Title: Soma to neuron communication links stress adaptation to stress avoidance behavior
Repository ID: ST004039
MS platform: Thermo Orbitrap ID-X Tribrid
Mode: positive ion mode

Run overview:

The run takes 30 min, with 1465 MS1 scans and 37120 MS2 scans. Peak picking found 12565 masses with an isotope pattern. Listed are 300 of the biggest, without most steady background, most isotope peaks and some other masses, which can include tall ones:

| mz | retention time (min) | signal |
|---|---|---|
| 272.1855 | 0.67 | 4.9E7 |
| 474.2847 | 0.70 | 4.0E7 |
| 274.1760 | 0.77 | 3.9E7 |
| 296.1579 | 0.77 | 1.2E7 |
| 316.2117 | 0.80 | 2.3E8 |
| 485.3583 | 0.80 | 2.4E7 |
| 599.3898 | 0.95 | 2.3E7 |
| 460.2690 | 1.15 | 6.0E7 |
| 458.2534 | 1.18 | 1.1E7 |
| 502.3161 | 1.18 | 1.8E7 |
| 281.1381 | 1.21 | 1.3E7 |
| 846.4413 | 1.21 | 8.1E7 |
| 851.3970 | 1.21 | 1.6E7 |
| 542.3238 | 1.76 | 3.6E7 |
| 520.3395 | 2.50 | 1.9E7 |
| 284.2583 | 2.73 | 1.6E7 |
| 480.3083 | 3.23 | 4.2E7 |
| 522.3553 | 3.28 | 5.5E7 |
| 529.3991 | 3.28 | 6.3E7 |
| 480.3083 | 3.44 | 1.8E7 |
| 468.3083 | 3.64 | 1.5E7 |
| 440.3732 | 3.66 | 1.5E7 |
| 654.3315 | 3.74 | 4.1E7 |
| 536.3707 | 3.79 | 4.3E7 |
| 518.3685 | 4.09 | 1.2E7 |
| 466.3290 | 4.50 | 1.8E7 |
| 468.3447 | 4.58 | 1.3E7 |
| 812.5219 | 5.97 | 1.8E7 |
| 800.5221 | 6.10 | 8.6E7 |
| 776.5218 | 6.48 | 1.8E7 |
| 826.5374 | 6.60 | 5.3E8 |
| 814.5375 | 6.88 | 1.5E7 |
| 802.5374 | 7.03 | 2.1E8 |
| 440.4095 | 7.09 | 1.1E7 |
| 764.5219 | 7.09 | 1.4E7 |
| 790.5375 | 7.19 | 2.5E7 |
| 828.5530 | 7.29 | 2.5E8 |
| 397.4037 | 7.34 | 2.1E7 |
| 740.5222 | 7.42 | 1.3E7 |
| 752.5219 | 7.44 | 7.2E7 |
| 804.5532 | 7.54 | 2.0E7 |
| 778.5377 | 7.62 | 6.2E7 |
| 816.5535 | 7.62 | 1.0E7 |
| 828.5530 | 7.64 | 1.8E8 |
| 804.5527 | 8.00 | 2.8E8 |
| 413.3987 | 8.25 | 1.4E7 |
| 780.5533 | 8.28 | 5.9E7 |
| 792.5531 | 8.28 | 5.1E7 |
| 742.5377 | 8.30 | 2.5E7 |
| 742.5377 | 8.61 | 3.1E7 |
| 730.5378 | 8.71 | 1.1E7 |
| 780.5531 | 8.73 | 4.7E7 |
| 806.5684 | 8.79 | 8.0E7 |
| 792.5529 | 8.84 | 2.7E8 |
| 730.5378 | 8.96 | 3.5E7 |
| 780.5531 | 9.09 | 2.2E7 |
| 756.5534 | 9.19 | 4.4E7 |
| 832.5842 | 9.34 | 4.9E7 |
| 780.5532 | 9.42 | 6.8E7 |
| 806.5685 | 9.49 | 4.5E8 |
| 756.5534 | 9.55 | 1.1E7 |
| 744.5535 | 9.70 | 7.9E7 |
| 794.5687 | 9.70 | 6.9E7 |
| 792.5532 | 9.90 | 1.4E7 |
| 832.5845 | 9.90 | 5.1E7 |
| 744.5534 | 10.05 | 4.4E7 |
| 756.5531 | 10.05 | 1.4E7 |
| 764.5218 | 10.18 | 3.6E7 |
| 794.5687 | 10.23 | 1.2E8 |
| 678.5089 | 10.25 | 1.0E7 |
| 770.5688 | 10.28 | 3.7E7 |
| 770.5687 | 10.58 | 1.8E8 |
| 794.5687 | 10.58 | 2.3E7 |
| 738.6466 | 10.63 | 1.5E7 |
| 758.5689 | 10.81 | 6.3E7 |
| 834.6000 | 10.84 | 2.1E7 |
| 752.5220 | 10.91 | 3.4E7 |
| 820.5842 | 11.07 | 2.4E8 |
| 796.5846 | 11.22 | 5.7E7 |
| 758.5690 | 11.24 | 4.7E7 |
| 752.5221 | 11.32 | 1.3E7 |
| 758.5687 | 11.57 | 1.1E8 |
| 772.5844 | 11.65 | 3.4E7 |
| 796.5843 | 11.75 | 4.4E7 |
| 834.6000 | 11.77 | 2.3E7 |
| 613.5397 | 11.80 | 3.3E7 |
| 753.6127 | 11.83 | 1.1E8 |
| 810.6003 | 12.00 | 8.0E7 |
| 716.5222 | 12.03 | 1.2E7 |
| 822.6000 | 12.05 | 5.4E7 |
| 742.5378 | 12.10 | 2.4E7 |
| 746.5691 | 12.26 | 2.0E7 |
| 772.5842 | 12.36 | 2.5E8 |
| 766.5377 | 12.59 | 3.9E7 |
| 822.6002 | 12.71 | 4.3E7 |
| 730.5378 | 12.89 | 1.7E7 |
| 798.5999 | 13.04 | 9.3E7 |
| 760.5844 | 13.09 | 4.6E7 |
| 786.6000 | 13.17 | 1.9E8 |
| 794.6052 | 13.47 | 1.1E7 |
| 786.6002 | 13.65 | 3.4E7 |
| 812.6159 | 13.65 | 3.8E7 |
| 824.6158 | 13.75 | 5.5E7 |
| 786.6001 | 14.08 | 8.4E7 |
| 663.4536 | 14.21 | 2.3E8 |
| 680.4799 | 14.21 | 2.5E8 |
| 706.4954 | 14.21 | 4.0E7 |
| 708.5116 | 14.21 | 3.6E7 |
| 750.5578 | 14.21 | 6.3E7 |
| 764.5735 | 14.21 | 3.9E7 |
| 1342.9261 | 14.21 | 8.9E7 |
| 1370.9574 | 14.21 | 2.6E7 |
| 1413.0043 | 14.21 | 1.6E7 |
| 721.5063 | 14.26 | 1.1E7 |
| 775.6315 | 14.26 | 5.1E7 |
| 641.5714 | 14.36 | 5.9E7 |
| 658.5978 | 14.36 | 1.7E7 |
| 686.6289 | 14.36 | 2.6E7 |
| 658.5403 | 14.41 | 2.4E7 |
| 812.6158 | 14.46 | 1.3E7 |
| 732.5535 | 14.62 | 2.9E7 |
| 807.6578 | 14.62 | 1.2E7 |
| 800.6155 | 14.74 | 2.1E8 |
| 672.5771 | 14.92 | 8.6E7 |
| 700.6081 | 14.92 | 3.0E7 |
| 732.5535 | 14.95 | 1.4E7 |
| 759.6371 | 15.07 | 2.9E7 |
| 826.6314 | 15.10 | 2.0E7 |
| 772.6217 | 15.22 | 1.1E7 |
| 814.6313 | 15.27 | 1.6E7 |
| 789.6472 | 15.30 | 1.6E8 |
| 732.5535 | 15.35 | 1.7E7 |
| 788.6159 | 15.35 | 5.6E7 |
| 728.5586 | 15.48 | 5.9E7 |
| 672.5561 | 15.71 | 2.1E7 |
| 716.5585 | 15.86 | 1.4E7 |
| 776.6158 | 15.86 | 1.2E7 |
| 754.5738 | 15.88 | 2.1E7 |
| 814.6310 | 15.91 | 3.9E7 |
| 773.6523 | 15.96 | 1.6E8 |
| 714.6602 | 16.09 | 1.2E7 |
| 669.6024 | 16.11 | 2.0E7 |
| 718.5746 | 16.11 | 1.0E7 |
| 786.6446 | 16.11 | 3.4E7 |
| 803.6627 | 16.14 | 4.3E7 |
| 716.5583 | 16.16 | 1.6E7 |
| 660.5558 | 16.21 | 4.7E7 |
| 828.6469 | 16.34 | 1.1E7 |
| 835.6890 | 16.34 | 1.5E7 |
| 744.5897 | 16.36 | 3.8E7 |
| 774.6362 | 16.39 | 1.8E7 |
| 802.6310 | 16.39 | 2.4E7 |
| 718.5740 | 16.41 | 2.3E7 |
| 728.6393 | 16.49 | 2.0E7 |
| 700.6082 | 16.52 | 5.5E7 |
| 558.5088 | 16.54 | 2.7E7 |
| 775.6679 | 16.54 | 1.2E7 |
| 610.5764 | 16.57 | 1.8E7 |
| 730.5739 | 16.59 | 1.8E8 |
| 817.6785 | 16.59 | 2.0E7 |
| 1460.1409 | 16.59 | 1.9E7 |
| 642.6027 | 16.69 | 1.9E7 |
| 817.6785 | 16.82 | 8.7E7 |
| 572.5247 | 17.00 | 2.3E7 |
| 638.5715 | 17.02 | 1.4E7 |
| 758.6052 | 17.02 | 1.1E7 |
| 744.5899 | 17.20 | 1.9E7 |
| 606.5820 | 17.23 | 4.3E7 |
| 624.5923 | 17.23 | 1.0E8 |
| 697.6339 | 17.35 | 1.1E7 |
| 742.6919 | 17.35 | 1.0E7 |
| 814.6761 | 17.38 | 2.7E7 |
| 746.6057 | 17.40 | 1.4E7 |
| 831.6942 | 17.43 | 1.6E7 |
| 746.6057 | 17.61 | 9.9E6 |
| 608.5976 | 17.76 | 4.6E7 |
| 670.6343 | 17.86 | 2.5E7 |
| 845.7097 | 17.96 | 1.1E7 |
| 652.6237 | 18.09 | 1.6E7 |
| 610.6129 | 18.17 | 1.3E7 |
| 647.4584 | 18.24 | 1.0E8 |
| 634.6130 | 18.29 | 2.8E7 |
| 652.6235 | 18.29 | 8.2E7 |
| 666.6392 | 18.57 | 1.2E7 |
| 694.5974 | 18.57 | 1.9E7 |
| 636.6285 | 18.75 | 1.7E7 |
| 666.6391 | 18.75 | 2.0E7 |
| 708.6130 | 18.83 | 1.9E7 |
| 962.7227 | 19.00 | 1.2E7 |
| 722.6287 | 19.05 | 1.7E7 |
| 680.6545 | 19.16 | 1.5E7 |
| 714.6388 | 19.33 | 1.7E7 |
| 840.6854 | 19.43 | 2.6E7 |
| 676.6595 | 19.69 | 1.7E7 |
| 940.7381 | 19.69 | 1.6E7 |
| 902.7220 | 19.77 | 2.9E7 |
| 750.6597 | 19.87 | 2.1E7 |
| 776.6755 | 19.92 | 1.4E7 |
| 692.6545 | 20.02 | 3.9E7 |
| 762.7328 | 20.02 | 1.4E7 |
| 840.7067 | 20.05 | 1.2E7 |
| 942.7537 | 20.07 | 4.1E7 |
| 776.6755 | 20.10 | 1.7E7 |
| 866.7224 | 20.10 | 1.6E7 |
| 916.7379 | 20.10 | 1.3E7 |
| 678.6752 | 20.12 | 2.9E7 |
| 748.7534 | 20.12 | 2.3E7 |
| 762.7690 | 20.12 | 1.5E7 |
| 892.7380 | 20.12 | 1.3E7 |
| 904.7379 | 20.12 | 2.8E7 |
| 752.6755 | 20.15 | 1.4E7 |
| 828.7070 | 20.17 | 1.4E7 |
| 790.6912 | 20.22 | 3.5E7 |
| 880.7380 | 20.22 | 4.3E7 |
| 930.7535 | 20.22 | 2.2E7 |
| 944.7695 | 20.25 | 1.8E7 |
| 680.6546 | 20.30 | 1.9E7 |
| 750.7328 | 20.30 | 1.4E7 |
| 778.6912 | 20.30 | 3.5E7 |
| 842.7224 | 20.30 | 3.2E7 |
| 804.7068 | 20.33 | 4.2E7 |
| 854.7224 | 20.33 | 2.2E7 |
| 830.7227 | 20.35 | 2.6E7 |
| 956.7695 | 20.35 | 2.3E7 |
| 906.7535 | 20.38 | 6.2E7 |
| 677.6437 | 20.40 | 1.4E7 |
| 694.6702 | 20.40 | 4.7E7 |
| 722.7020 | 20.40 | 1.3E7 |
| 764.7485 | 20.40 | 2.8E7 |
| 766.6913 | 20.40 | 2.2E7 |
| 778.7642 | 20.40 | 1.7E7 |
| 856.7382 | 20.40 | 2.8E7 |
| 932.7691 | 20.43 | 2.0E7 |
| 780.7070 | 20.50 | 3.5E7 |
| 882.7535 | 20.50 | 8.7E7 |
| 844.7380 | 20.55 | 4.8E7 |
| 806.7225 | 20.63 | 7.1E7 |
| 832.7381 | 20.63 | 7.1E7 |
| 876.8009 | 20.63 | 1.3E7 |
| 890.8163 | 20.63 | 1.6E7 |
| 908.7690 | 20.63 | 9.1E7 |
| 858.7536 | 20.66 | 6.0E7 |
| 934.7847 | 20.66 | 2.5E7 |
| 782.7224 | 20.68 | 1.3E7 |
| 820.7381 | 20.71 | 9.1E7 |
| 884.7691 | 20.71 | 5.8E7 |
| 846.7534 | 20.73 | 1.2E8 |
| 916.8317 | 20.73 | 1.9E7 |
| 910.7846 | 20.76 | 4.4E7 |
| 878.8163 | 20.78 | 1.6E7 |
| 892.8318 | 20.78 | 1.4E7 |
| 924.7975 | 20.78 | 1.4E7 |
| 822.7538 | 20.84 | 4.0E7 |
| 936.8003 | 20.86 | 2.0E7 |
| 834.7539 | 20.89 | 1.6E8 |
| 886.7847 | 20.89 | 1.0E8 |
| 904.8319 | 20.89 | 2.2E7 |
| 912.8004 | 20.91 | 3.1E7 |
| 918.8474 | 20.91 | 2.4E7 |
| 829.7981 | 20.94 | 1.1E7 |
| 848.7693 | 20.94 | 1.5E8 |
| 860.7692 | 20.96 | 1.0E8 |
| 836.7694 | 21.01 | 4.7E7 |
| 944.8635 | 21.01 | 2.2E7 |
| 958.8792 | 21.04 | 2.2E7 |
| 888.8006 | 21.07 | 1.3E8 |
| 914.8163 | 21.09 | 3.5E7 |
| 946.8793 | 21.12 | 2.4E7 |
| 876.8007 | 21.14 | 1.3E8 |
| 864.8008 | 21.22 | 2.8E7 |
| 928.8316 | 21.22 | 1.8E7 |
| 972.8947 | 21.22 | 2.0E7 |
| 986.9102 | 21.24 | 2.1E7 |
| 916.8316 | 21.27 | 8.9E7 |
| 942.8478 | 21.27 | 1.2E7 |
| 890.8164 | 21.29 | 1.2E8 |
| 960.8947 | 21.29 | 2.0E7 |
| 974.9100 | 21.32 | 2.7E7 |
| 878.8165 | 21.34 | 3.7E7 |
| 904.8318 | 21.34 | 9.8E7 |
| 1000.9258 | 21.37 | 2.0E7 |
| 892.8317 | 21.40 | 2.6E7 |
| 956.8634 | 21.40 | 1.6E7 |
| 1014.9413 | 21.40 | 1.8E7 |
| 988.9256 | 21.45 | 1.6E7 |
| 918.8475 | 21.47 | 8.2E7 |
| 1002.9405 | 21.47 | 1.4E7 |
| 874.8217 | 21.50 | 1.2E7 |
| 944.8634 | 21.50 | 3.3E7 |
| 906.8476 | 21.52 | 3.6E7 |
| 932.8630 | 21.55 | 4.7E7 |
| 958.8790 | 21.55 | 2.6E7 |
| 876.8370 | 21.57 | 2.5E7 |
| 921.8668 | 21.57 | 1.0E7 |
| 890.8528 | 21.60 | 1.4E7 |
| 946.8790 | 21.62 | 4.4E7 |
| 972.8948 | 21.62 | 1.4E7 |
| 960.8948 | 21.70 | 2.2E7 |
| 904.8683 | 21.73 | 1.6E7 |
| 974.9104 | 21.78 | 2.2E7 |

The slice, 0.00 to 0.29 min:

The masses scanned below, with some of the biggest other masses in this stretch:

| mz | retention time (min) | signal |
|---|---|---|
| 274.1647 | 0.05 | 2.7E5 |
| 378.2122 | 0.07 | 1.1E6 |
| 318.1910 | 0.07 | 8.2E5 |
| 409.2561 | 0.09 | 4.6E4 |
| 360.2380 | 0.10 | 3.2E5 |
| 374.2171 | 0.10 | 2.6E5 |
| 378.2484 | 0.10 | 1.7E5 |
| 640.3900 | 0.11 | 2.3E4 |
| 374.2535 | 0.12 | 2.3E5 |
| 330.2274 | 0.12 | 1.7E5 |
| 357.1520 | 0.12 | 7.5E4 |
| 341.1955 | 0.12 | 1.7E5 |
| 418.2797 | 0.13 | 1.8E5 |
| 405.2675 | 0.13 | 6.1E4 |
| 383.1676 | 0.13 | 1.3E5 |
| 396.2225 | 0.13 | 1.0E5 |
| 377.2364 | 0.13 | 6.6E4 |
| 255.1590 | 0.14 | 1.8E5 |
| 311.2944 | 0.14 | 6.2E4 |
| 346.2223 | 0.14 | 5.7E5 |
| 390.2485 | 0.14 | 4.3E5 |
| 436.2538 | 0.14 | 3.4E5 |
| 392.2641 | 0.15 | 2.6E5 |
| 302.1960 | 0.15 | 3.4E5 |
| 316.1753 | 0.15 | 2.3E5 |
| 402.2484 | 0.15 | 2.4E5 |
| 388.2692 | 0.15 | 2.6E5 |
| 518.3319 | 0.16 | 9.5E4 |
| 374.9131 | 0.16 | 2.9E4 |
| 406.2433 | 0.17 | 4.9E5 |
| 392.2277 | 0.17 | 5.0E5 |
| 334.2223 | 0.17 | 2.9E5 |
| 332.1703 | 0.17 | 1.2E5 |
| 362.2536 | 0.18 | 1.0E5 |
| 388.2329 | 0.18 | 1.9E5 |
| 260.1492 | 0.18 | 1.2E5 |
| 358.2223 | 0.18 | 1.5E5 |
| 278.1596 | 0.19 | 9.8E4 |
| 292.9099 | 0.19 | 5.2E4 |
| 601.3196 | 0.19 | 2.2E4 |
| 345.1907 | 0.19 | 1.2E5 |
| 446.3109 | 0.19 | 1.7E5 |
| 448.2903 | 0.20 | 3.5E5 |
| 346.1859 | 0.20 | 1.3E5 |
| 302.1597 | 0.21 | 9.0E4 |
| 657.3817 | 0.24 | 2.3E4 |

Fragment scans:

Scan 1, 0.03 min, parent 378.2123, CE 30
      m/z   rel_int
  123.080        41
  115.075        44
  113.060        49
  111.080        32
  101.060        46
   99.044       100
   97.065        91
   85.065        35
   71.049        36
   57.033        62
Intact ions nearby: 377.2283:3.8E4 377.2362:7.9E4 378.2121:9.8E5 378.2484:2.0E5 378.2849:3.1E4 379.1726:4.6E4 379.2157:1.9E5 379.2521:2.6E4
Composition C17H32NO8+; not identified further.
Peak assignments: 57.033 = C3H5O+; 71.049 = C4H7O+; 85.065 = C5H9O+; 97.065 = C6H9O+; 99.044 = C5H7O2+; 101.060 = C5H9O2+; 111.080 = C7H11O+; 113.060 = C6H9O2+; 115.075 = C6H11O2+; 123.080 = C8H11O+

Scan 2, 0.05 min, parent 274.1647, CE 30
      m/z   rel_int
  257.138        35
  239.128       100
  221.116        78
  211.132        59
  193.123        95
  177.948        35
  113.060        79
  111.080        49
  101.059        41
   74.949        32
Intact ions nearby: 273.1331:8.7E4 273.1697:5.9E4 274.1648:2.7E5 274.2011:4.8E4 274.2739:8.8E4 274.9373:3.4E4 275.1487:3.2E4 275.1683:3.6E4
Ion C13H24NO5+, likely [M+NH4]+ of C13H20O5; structure open.
Candidates for C13H20O5 [M+NH4]+, with the chance of each: CC1CC(C)(C2OC(=O)C(C)C(O)C2C)OC1=O: 0.19; CC(=O)C1(C)CC2(O)CC(C)(C(C)=O)OC2(C)O1: 0.08; not listed: 0.73
Peak assignments: 101.059 = C5H9O2+; 111.080 = C7H11O+; 113.060 = C6H9O2+; 193.123 = C12H17O2+; 211.132 = C12H19O3+ loss of CH5NO2; 221.116 = C13H17O3+ loss of 2 H2O + NH3; 239.128 = C13H19O4+ loss of H2O + NH3; 257.138 = C13H21O5+ loss of NH3

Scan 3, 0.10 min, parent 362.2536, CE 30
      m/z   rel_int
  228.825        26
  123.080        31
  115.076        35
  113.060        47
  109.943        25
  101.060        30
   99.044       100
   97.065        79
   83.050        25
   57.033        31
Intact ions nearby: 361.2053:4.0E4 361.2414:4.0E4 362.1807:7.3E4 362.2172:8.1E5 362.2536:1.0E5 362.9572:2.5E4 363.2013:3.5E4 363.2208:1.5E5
Composition C18H36NO6+; not identified further.
Peak assignments: 57.033 = C3H5O+; 83.050 = C5H7O+; 97.065 = C6H9O+; 99.044 = C5H7O2+; 101.060 = C5H9O2+; 113.060 = C6H9O2+; 123.080 = C8H11O+

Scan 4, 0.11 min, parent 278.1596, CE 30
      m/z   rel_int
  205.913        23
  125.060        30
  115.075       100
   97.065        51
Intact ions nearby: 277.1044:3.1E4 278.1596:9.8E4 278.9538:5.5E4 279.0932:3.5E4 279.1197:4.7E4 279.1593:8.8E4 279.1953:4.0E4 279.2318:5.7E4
Composition C12H24NO6+; not identified further.
Peak assignments: 97.065 = C6H9O+; 115.075 = C6H11O2+; 125.060 = C7H9O2+

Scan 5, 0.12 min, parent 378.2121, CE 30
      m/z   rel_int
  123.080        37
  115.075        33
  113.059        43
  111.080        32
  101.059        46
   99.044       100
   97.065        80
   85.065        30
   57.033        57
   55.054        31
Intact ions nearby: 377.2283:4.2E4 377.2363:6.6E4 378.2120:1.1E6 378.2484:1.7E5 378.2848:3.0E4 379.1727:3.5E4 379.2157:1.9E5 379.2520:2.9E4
Composition C17H32NO8+; not identified further.
Peak assignments: 55.054 = C4H7+; 57.033 = C3H5O+; 85.065 = C5H9O+; 97.065 = C6H9O+; 99.044 = C5H7O2+; 101.059 = C5H9O2+; 111.080 = C7H11O+; 113.059 = C6H9O2+; 115.075 = C6H11O2+; 123.080 = C8H11O+

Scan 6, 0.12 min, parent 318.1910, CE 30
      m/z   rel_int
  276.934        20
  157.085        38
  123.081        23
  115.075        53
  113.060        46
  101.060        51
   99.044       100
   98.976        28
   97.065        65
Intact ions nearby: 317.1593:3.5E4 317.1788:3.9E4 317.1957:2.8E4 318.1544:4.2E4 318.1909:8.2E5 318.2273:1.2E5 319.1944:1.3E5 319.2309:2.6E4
Best ion formula, uncertain: C15H28NO6+.
Peak assignments: 97.065 = C6H9O+; 99.044 = C5H7O2+; 101.060 = C5H9O2+; 113.060 = C6H9O2+; 115.075 = C6H11O2+; 123.081 = C8H11O+; 157.085 = C8H13O3+

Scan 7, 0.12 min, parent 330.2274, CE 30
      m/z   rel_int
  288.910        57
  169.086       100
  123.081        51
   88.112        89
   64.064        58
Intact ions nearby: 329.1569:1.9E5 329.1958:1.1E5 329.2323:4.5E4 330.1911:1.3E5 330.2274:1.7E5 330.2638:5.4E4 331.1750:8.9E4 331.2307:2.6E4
Composition C17H32NO5+; not identified further.
Candidates for C17H28O5 [M+NH4]+, with the chance of each: Arteether, CCOC1OC2OC3(C)CCC4C(C)CCC(C1C)C24OO3: 0.14; not listed: 0.86
Peak assignments: 88.112 = C5H14N+; 169.086 = C9H13O3+

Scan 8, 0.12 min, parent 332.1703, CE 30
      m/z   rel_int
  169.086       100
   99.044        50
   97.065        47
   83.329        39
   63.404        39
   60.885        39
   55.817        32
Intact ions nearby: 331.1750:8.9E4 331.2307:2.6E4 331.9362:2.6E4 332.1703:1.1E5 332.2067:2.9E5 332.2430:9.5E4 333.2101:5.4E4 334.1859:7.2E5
Best ion formula, uncertain: C15H26NO7+. The spectrum may be mixed.
Peak assignments: 97.065 = C6H9O+; 99.044 = C5H7O2+; 169.086 = C9H13O3+

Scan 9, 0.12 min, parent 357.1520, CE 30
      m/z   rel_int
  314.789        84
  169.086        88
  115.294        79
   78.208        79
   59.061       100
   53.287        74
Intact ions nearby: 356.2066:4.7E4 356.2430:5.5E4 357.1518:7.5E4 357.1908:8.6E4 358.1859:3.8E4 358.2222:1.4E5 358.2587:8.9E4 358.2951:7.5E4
Composition C15H26NaO8+; not identified further. This ion alone may not settle the call. Some main peaks are unassigned, so the spectrum may be mixed. The spectrum may be mixed.

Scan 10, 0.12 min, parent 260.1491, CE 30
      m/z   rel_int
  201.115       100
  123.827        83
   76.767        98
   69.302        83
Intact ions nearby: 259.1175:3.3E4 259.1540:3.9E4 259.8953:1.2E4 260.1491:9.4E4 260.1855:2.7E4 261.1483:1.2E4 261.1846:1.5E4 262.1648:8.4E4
Best ion formula, uncertain: C12H22NO5+. A better scan would help confirm this. Some main peaks are unassigned, so the spectrum may be mixed.

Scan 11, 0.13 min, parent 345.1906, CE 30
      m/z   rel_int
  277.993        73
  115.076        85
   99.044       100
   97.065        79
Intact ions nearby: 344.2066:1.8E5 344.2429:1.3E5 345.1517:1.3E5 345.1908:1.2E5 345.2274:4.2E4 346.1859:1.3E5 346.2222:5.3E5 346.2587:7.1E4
Composition C17H29O7+; not identified further.
Candidates for C17H28O7 [M+H]+, with the chance of each: [6-oxo-6-(2-prop-2-enoyloxyethoxy)hexyl] 6-hydroxyhexanoate, C=CC(=O)OCCOC(=O)CCCCCOC(=O)CCCCCO: 0.47; not listed: 0.53
Peak assignments: 97.065 = C6H9O+; 99.044 = C5H7O2+; 115.076 = C6H11O2+

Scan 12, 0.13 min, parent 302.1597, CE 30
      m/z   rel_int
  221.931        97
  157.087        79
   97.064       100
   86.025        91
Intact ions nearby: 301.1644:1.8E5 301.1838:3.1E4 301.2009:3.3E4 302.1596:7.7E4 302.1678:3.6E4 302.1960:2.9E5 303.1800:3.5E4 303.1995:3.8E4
Best ion formula, uncertain: C14H24NO6+. A better scan would help confirm this. The spectrum may be mixed.

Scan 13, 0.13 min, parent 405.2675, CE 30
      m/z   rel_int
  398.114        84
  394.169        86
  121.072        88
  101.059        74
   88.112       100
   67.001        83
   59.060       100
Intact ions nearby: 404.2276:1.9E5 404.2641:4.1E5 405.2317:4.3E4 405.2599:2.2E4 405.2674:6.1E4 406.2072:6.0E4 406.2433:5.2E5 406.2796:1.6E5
Best ion formula, uncertain: C20H38NO7+. What was isolated is the M+1 isotope of that ion. The spectrum may be mixed.

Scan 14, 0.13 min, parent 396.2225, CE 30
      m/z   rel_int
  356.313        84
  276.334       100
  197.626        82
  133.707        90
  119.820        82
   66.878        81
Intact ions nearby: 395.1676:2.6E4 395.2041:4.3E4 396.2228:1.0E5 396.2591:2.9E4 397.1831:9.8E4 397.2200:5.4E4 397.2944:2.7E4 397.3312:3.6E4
Best ion formula, uncertain: C17H34NO9+. A better scan would help confirm this. Some main peaks are unassigned, so the spectrum may be mixed.

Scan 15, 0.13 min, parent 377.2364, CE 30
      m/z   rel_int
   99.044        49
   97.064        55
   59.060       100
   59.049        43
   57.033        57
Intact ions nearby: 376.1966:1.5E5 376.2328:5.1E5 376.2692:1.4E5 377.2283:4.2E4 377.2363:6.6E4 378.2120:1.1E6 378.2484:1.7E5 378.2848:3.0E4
Best ion formula, uncertain: C18H34NO7+. What was isolated is the M+1 isotope of that ion. The spectrum may be mixed.

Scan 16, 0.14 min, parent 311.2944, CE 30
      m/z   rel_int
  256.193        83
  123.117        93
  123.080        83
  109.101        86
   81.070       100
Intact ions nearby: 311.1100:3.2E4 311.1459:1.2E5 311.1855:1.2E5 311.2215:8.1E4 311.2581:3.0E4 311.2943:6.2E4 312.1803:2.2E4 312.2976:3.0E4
Ion C20H39O2+, likely [M+H]+ of C20H38O2; structure open. The spectrum may be mixed.
Candidates for C20H38O2 [M+H]+, with the chance of each: 2-[(9Z,12Z)-octadeca-9,12-dienoxy]ethanol, CCCCCC=CCC=CCCCCCCCCOCCO: 0.11; not listed: 0.89
Peak assignments: 81.070 = C6H9+; 109.101 = C8H13+; 123.080 = C8H11O+; 123.117 = C9H15+

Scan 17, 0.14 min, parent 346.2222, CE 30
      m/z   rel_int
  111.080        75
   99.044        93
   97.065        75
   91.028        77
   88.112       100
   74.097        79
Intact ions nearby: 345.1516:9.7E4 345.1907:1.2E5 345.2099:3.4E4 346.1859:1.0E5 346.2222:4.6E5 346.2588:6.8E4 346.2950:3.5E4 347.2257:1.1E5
Best ion formula, uncertain: C17H32NO6+.
Peak assignments: 74.097 = C4H12N+; 88.112 = C5H14N+; 97.065 = C6H9O+; 99.044 = C5H7O2+; 111.080 = C7H11O+

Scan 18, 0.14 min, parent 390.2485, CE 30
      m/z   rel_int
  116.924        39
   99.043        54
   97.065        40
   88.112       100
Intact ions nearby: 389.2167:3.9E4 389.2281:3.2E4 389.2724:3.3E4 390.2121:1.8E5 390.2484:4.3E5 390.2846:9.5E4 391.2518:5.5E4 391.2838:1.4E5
Best ion formula, uncertain: C19H36NO7+. A better scan would help confirm this.
Peak assignments: 88.112 = C5H14N+; 97.065 = C6H9O+; 99.043 = C5H7O2+

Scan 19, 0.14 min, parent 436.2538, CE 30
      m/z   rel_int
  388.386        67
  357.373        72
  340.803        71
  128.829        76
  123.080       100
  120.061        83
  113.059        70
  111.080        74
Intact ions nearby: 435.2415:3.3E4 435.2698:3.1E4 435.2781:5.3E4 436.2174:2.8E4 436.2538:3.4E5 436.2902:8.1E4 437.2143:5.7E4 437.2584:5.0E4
Composition C20H38NO9+; not identified further. A better scan would help confirm this. Some main peaks are unassigned, so the spectrum may be mixed.

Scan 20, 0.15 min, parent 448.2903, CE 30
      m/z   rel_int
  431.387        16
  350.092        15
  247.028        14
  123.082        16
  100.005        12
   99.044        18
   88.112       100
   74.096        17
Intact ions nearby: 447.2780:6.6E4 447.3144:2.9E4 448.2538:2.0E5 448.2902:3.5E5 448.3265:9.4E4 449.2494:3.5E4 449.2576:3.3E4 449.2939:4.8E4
Fragments with one fitting formula: 99.044 C5H7O2+, 88.112 C5H14N+, 74.096 C4H12N+. Tentative formulas, best first: C22H42NO8+, score 0.39. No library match.

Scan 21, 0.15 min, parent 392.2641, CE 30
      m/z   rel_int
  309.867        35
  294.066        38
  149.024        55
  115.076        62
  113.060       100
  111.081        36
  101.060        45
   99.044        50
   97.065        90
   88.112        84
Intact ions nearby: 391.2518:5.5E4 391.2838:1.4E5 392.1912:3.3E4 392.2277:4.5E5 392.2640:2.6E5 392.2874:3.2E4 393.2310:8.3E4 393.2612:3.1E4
Best ion formula, uncertain: C19H38NO7+. The spectrum may be mixed.
Peak assignments: 88.112 = C5H14N+; 97.065 = C6H9O+; 99.044 = C5H7O2+; 101.060 = C5H9O2+; 111.081 = C7H11O+; 113.060 = C6H9O2+; 115.076 = C6H11O2+; 149.024 = C8H5O3+

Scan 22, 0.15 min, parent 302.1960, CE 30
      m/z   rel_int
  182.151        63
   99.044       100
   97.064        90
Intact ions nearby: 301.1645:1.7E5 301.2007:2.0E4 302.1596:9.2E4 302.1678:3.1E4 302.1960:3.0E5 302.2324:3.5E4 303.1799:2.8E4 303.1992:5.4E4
Best ion formula, uncertain: C15H28NO5+.
Peak assignments: 97.064 = C6H9O+; 99.044 = C5H7O2+

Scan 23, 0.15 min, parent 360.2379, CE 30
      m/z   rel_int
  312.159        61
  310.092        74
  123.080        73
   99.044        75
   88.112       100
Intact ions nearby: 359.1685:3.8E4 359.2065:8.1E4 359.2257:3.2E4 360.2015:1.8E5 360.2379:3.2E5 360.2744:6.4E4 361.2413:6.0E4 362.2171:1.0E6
Composition C18H34NO6+; not identified further.
Peak assignments: 88.112 = C5H14N+; 99.044 = C5H7O2+; 123.080 = C8H11O+

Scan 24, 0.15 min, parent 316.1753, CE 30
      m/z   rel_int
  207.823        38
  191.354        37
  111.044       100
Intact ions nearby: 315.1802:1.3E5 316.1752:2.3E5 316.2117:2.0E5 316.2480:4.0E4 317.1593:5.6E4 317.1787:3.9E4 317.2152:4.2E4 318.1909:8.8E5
Best ion formula, uncertain: C15H26NO6+. A better scan would help confirm this. The spectrum may be mixed.
Peak assignments: 111.044 = C6H7O2+

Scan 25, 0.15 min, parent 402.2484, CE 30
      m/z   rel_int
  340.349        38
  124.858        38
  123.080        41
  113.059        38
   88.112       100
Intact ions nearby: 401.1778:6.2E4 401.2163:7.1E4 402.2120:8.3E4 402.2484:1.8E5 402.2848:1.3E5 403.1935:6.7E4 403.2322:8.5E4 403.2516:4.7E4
Best ion formula, uncertain: C20H36NO7+. The spectrum may be mixed.
Peak assignments: 88.112 = C5H14N+; 113.059 = C6H9O2+; 123.080 = C8H11O+

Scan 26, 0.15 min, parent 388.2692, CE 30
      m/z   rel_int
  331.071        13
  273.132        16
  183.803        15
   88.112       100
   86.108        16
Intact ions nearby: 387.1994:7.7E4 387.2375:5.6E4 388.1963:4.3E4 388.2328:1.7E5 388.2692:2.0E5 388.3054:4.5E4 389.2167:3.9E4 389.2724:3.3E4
Best ion formula, uncertain: C20H38NO6+. The spectrum may be mixed.
Candidates for C20H34O6 [M+NH4]+, with the chance of each: TXB2, CCCCCC(O)C=CC1OC(O)CC(O)C1CC=CCCCC(=O)O: 0.14; not listed: 0.86
Peak assignments: 88.112 = C5H14N+

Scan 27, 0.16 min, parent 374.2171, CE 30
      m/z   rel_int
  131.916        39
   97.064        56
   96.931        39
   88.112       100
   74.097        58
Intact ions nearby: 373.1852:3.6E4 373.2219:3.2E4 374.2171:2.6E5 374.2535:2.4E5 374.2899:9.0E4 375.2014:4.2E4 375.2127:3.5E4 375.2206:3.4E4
Best ion formula, uncertain: C18H32NO7+. The spectrum may be mixed.
Peak assignments: 74.097 = C4H12N+; 88.112 = C5H14N+; 97.064 = C6H9O+

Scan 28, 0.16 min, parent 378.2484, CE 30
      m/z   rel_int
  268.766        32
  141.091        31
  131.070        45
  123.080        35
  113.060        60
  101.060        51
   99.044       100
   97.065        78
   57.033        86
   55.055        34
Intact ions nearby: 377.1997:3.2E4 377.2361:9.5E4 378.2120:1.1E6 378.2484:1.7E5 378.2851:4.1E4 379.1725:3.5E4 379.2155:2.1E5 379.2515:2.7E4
Ion C18H36NO7+, likely [M+NH4]+ of C18H32O7; structure open. The spectrum may be mixed.
Peak assignments: 55.055 = C4H7+; 57.033 = C3H5O+; 97.065 = C6H9O+; 99.044 = C5H7O2+; 101.060 = C5H9O2+; 113.060 = C6H9O2+; 123.080 = C8H11O+; 131.070 = C6H11O3+; 141.091 = C8H13O2+

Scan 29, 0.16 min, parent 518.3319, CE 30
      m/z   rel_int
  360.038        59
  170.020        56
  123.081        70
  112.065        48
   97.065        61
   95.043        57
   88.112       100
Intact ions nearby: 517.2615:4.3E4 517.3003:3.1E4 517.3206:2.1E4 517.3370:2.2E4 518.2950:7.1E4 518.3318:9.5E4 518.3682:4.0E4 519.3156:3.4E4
Best ion formula, uncertain: C26H48NO9+. The spectrum may be mixed.
Peak assignments: 97.065 = C6H9O+; 123.081 = C8H11O+; 170.020 = C7H6O5+•

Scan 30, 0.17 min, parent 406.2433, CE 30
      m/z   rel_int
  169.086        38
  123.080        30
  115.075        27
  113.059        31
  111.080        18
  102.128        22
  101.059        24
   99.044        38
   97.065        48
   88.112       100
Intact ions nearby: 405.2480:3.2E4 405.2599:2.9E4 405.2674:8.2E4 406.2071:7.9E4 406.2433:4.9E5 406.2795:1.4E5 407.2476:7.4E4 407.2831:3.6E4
Best ion formula, uncertain: C19H36NO8+.
Peak assignments: 97.065 = C6H9O+; 99.044 = C5H7O2+; 101.059 = C5H9O2+; 111.080 = C7H11O+; 113.059 = C6H9O2+; 115.075 = C6H11O2+; 123.080 = C8H11O+; 169.086 = C9H13O3+

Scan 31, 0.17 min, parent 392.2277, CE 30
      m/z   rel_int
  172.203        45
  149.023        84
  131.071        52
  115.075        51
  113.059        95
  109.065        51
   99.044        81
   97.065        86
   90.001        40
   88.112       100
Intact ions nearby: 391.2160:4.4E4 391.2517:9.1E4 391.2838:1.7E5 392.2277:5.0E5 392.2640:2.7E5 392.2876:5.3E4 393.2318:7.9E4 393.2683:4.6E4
Best ion formula, uncertain: C18H34NO8+.
Peak assignments: 97.065 = C6H9O+; 99.044 = C5H7O2+; 109.065 = C7H9O+; 113.059 = C6H9O2+; 115.075 = C6H11O2+; 131.071 = C6H11O3+; 149.023 = C8H5O3+

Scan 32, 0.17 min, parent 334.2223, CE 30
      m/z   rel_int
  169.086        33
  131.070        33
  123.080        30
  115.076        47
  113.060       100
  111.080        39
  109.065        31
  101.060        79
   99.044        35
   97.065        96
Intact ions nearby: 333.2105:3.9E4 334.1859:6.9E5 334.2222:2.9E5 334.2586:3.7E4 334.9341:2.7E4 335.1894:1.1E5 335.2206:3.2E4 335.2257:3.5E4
Ion C16H32NO6+, likely [M+NH4]+ of C16H28O6; structure open. The spectrum may be mixed.
Peak assignments: 97.065 = C6H9O+; 99.044 = C5H7O2+; 101.060 = C5H9O2+; 109.065 = C7H9O+; 111.080 = C7H11O+; 113.060 = C6H9O2+; 115.076 = C6H11O2+; 123.080 = C8H11O+; 131.070 = C6H11O3+; 169.086 = C9H13O3+

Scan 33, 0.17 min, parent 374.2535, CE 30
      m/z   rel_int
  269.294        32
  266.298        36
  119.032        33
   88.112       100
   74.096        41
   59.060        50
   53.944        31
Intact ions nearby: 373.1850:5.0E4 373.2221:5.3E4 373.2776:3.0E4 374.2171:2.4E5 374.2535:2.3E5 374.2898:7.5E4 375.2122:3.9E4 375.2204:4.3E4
Best ion formula, uncertain: C19H36NO6+. A better scan would help confirm this. Some main peaks are unassigned, so the spectrum may be mixed. The spectrum may be mixed.

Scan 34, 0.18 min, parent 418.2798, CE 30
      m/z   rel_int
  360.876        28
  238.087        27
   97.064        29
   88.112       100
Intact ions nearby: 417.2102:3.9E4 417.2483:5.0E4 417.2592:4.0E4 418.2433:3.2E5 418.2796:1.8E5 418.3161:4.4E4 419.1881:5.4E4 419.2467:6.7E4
Best ion formula, uncertain: C21H40NO7+. The spectrum may be mixed.
Peak assignments: 88.112 = C5H14N+; 97.064 = C6H9O+

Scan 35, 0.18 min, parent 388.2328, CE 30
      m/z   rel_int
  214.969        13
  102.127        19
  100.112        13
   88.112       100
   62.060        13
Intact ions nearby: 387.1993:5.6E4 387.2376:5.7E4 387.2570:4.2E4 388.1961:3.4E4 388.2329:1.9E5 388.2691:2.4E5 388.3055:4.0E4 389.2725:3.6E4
Best ion formula, uncertain: C19H34NO7+. The spectrum may be mixed.
Peak assignments: 62.060 = C2H8NO+; 88.112 = C5H14N+; 100.112 = C6H14N+; 102.127 = C6H16N+

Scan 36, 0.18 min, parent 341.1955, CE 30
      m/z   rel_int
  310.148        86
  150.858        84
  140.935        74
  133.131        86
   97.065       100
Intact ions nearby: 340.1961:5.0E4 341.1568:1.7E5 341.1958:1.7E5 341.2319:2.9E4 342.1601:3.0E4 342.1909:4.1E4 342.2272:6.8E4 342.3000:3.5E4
Best ion formula, uncertain: C18H29O6+. A better scan would help confirm this. Some main peaks are unassigned, so the spectrum may be mixed. The spectrum may be mixed.

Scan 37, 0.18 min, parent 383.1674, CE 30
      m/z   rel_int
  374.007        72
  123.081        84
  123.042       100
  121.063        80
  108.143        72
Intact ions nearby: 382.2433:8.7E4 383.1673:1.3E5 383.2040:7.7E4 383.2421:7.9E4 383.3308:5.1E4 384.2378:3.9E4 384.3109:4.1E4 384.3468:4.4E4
Ion C17H28NaO8+, likely [M+Na]+ of C17H28O8; structure open. This ion alone may not settle the call. The spectrum may be mixed.
Peak assignments: 121.063 = C6H10NaO+; 123.042 = C5H8NaO2+; 123.081 = C8H11O+

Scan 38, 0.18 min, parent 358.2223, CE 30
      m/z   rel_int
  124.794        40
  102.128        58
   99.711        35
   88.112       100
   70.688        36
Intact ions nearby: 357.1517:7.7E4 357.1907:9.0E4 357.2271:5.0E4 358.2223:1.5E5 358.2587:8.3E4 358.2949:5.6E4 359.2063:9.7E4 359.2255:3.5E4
Best ion formula, uncertain: C18H32NO6+. A better scan would help confirm this. The spectrum may be mixed.
Peak assignments: 88.112 = C5H14N+; 102.128 = C6H16N+

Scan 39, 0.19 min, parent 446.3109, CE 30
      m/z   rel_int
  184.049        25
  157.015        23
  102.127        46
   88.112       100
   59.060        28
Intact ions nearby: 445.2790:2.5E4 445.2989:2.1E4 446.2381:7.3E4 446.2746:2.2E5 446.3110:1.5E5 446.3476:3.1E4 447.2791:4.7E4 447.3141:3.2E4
Fragments with one fitting formula: 102.127 C6H16N+, 88.112 C5H14N+, 59.060 C2H7N2+. No confident formula. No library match. The spectrum may be mixed.

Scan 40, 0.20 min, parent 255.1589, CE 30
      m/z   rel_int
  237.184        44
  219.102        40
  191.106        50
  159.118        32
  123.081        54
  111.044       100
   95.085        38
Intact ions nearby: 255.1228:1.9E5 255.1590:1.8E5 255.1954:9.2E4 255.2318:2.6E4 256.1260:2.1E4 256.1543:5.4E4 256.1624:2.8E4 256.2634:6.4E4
Best ion formula, uncertain: C14H23O4+. The spectrum may be mixed.
Peak assignments: 95.085 = C7H11+; 111.044 = C6H7O2+; 123.081 = C8H11O+; 191.106 = C12H15O2+

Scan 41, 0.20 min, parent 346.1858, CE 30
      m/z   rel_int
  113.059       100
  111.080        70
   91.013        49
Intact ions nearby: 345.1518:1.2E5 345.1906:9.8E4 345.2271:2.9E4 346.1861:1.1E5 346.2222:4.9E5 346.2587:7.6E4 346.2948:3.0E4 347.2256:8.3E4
Best ion formula, uncertain: C16H28NO7+. A better scan would help confirm this. The spectrum may be mixed.
Peak assignments: 111.080 = C7H11O+; 113.059 = C6H9O2+

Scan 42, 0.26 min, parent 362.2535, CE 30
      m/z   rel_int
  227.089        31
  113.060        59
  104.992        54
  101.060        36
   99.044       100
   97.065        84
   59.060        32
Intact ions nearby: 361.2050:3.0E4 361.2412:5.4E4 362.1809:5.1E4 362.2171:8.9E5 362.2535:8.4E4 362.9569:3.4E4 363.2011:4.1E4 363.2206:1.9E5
Composition C18H36NO6+; not identified further.
Peak assignments: 97.065 = C6H9O+; 99.044 = C5H7O2+; 101.060 = C5H9O2+; 113.060 = C6H9O2+

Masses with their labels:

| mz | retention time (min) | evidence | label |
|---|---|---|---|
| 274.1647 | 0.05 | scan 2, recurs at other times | probably C13H20O5 [M+NH4]+ (perhaps background, or a peak's tail) |
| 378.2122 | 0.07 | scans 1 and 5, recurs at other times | C17H32NO8+ (perhaps background, or a peak's tail) |
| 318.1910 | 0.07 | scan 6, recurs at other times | tentatively C15H28NO6+ (perhaps background, or a peak's tail) |
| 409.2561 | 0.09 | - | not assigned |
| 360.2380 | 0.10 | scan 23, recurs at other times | C18H34NO6+ (perhaps background, or a peak's tail) |
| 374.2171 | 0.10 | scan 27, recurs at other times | tentatively C18H32NO7+ (the spectrum may be mixed) (perhaps background, or a peak's tail) |
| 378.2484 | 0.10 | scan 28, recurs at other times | probably C18H32O7 [M+NH4]+ (the spectrum may be mixed) (perhaps background, or a peak's tail) |
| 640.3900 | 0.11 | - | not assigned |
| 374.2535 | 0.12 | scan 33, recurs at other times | tentatively C19H36NO6+ (the spectrum may be mixed) (perhaps background, or a peak's tail) |
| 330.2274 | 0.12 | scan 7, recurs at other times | C17H32NO5+ (perhaps background, or a peak's tail) |
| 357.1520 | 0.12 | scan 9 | probably C15H26NaO8+ (the spectrum may be mixed) |
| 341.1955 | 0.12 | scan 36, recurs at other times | tentatively C18H29O6+ (the spectrum may be mixed) (perhaps background, or a peak's tail) |
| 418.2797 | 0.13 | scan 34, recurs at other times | tentatively C21H40NO7+ (the spectrum may be mixed) (perhaps background, or a peak's tail) |
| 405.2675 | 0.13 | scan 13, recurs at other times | perhaps an isotope peak of C20H38NO7+ (perhaps background, or a peak's tail) |
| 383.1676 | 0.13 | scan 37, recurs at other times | probably C17H28O8 [M+Na]+ (the spectrum may be mixed) (perhaps background, or a peak's tail) |
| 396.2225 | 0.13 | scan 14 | tentatively C17H34NO9+ (the spectrum may be mixed) |
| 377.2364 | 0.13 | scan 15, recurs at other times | perhaps an isotope peak of C18H34NO7+ (perhaps background, or a peak's tail) |
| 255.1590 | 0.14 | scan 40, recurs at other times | tentatively C14H23O4+ (the spectrum may be mixed) (perhaps background, or a peak's tail) |
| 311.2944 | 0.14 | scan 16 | probably C20H38O2 [M+H]+ (the spectrum may be mixed) |
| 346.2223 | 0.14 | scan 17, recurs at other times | tentatively C17H32NO6+ (perhaps background, or a peak's tail) |
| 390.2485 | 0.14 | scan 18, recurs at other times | tentatively C19H36NO7+ (perhaps background, or a peak's tail) |
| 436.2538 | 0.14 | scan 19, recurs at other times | probably C20H38NO9+ (the spectrum may be mixed) (perhaps background, or a peak's tail) |
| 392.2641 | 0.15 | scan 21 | tentatively C19H38NO7+ (the spectrum may be mixed) |
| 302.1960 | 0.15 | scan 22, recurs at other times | tentatively C15H28NO5+ (perhaps background, or a peak's tail) |
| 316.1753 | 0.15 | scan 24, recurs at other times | tentatively C15H26NO6+ (the spectrum may be mixed) (perhaps background, or a peak's tail) |
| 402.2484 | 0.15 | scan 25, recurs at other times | tentatively C20H36NO7+ (the spectrum may be mixed) (perhaps background, or a peak's tail) |
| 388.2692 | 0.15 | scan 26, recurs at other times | tentatively C20H38NO6+ (the spectrum may be mixed) (perhaps background, or a peak's tail) |
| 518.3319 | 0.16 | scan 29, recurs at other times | tentatively C26H48NO9+ (the spectrum may be mixed) (perhaps background, or a peak's tail) |
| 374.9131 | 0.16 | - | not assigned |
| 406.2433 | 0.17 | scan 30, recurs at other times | tentatively C19H36NO8+ (perhaps background, or a peak's tail) |
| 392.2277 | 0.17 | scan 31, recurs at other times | tentatively C18H34NO8+ (perhaps background, or a peak's tail) |
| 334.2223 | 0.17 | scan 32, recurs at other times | probably C16H28O6 [M+NH4]+ (the spectrum may be mixed) (perhaps background, or a peak's tail) |
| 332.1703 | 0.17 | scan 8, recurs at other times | tentatively C15H26NO7+ (the spectrum may be mixed) (perhaps background, or a peak's tail) |
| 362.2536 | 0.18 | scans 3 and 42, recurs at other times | C18H36NO6+ (perhaps background, or a peak's tail) |
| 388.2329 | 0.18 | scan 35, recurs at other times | tentatively C19H34NO7+ (the spectrum may be mixed) (perhaps background, or a peak's tail) |
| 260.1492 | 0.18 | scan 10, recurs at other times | tentatively C12H22NO5+ (the spectrum may be mixed) (perhaps background, or a peak's tail) |
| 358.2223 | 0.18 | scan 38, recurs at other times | tentatively C18H32NO6+ (the spectrum may be mixed) (perhaps background, or a peak's tail) |
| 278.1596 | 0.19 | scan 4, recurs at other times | C12H24NO6+ (perhaps background, or a peak's tail) |
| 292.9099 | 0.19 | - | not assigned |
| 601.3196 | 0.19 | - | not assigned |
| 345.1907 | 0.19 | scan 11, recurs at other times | C17H29O7+ (perhaps background, or a peak's tail) |
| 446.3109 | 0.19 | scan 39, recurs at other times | not assigned (perhaps background, or a peak's tail) |
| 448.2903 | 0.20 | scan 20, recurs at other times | not assigned (perhaps background, or a peak's tail) |
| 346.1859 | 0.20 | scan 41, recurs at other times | tentatively C16H28NO7+ (the spectrum may be mixed) (perhaps background, or a peak's tail) |
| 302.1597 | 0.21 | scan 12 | tentatively C14H24NO6+ (the spectrum may be mixed) |
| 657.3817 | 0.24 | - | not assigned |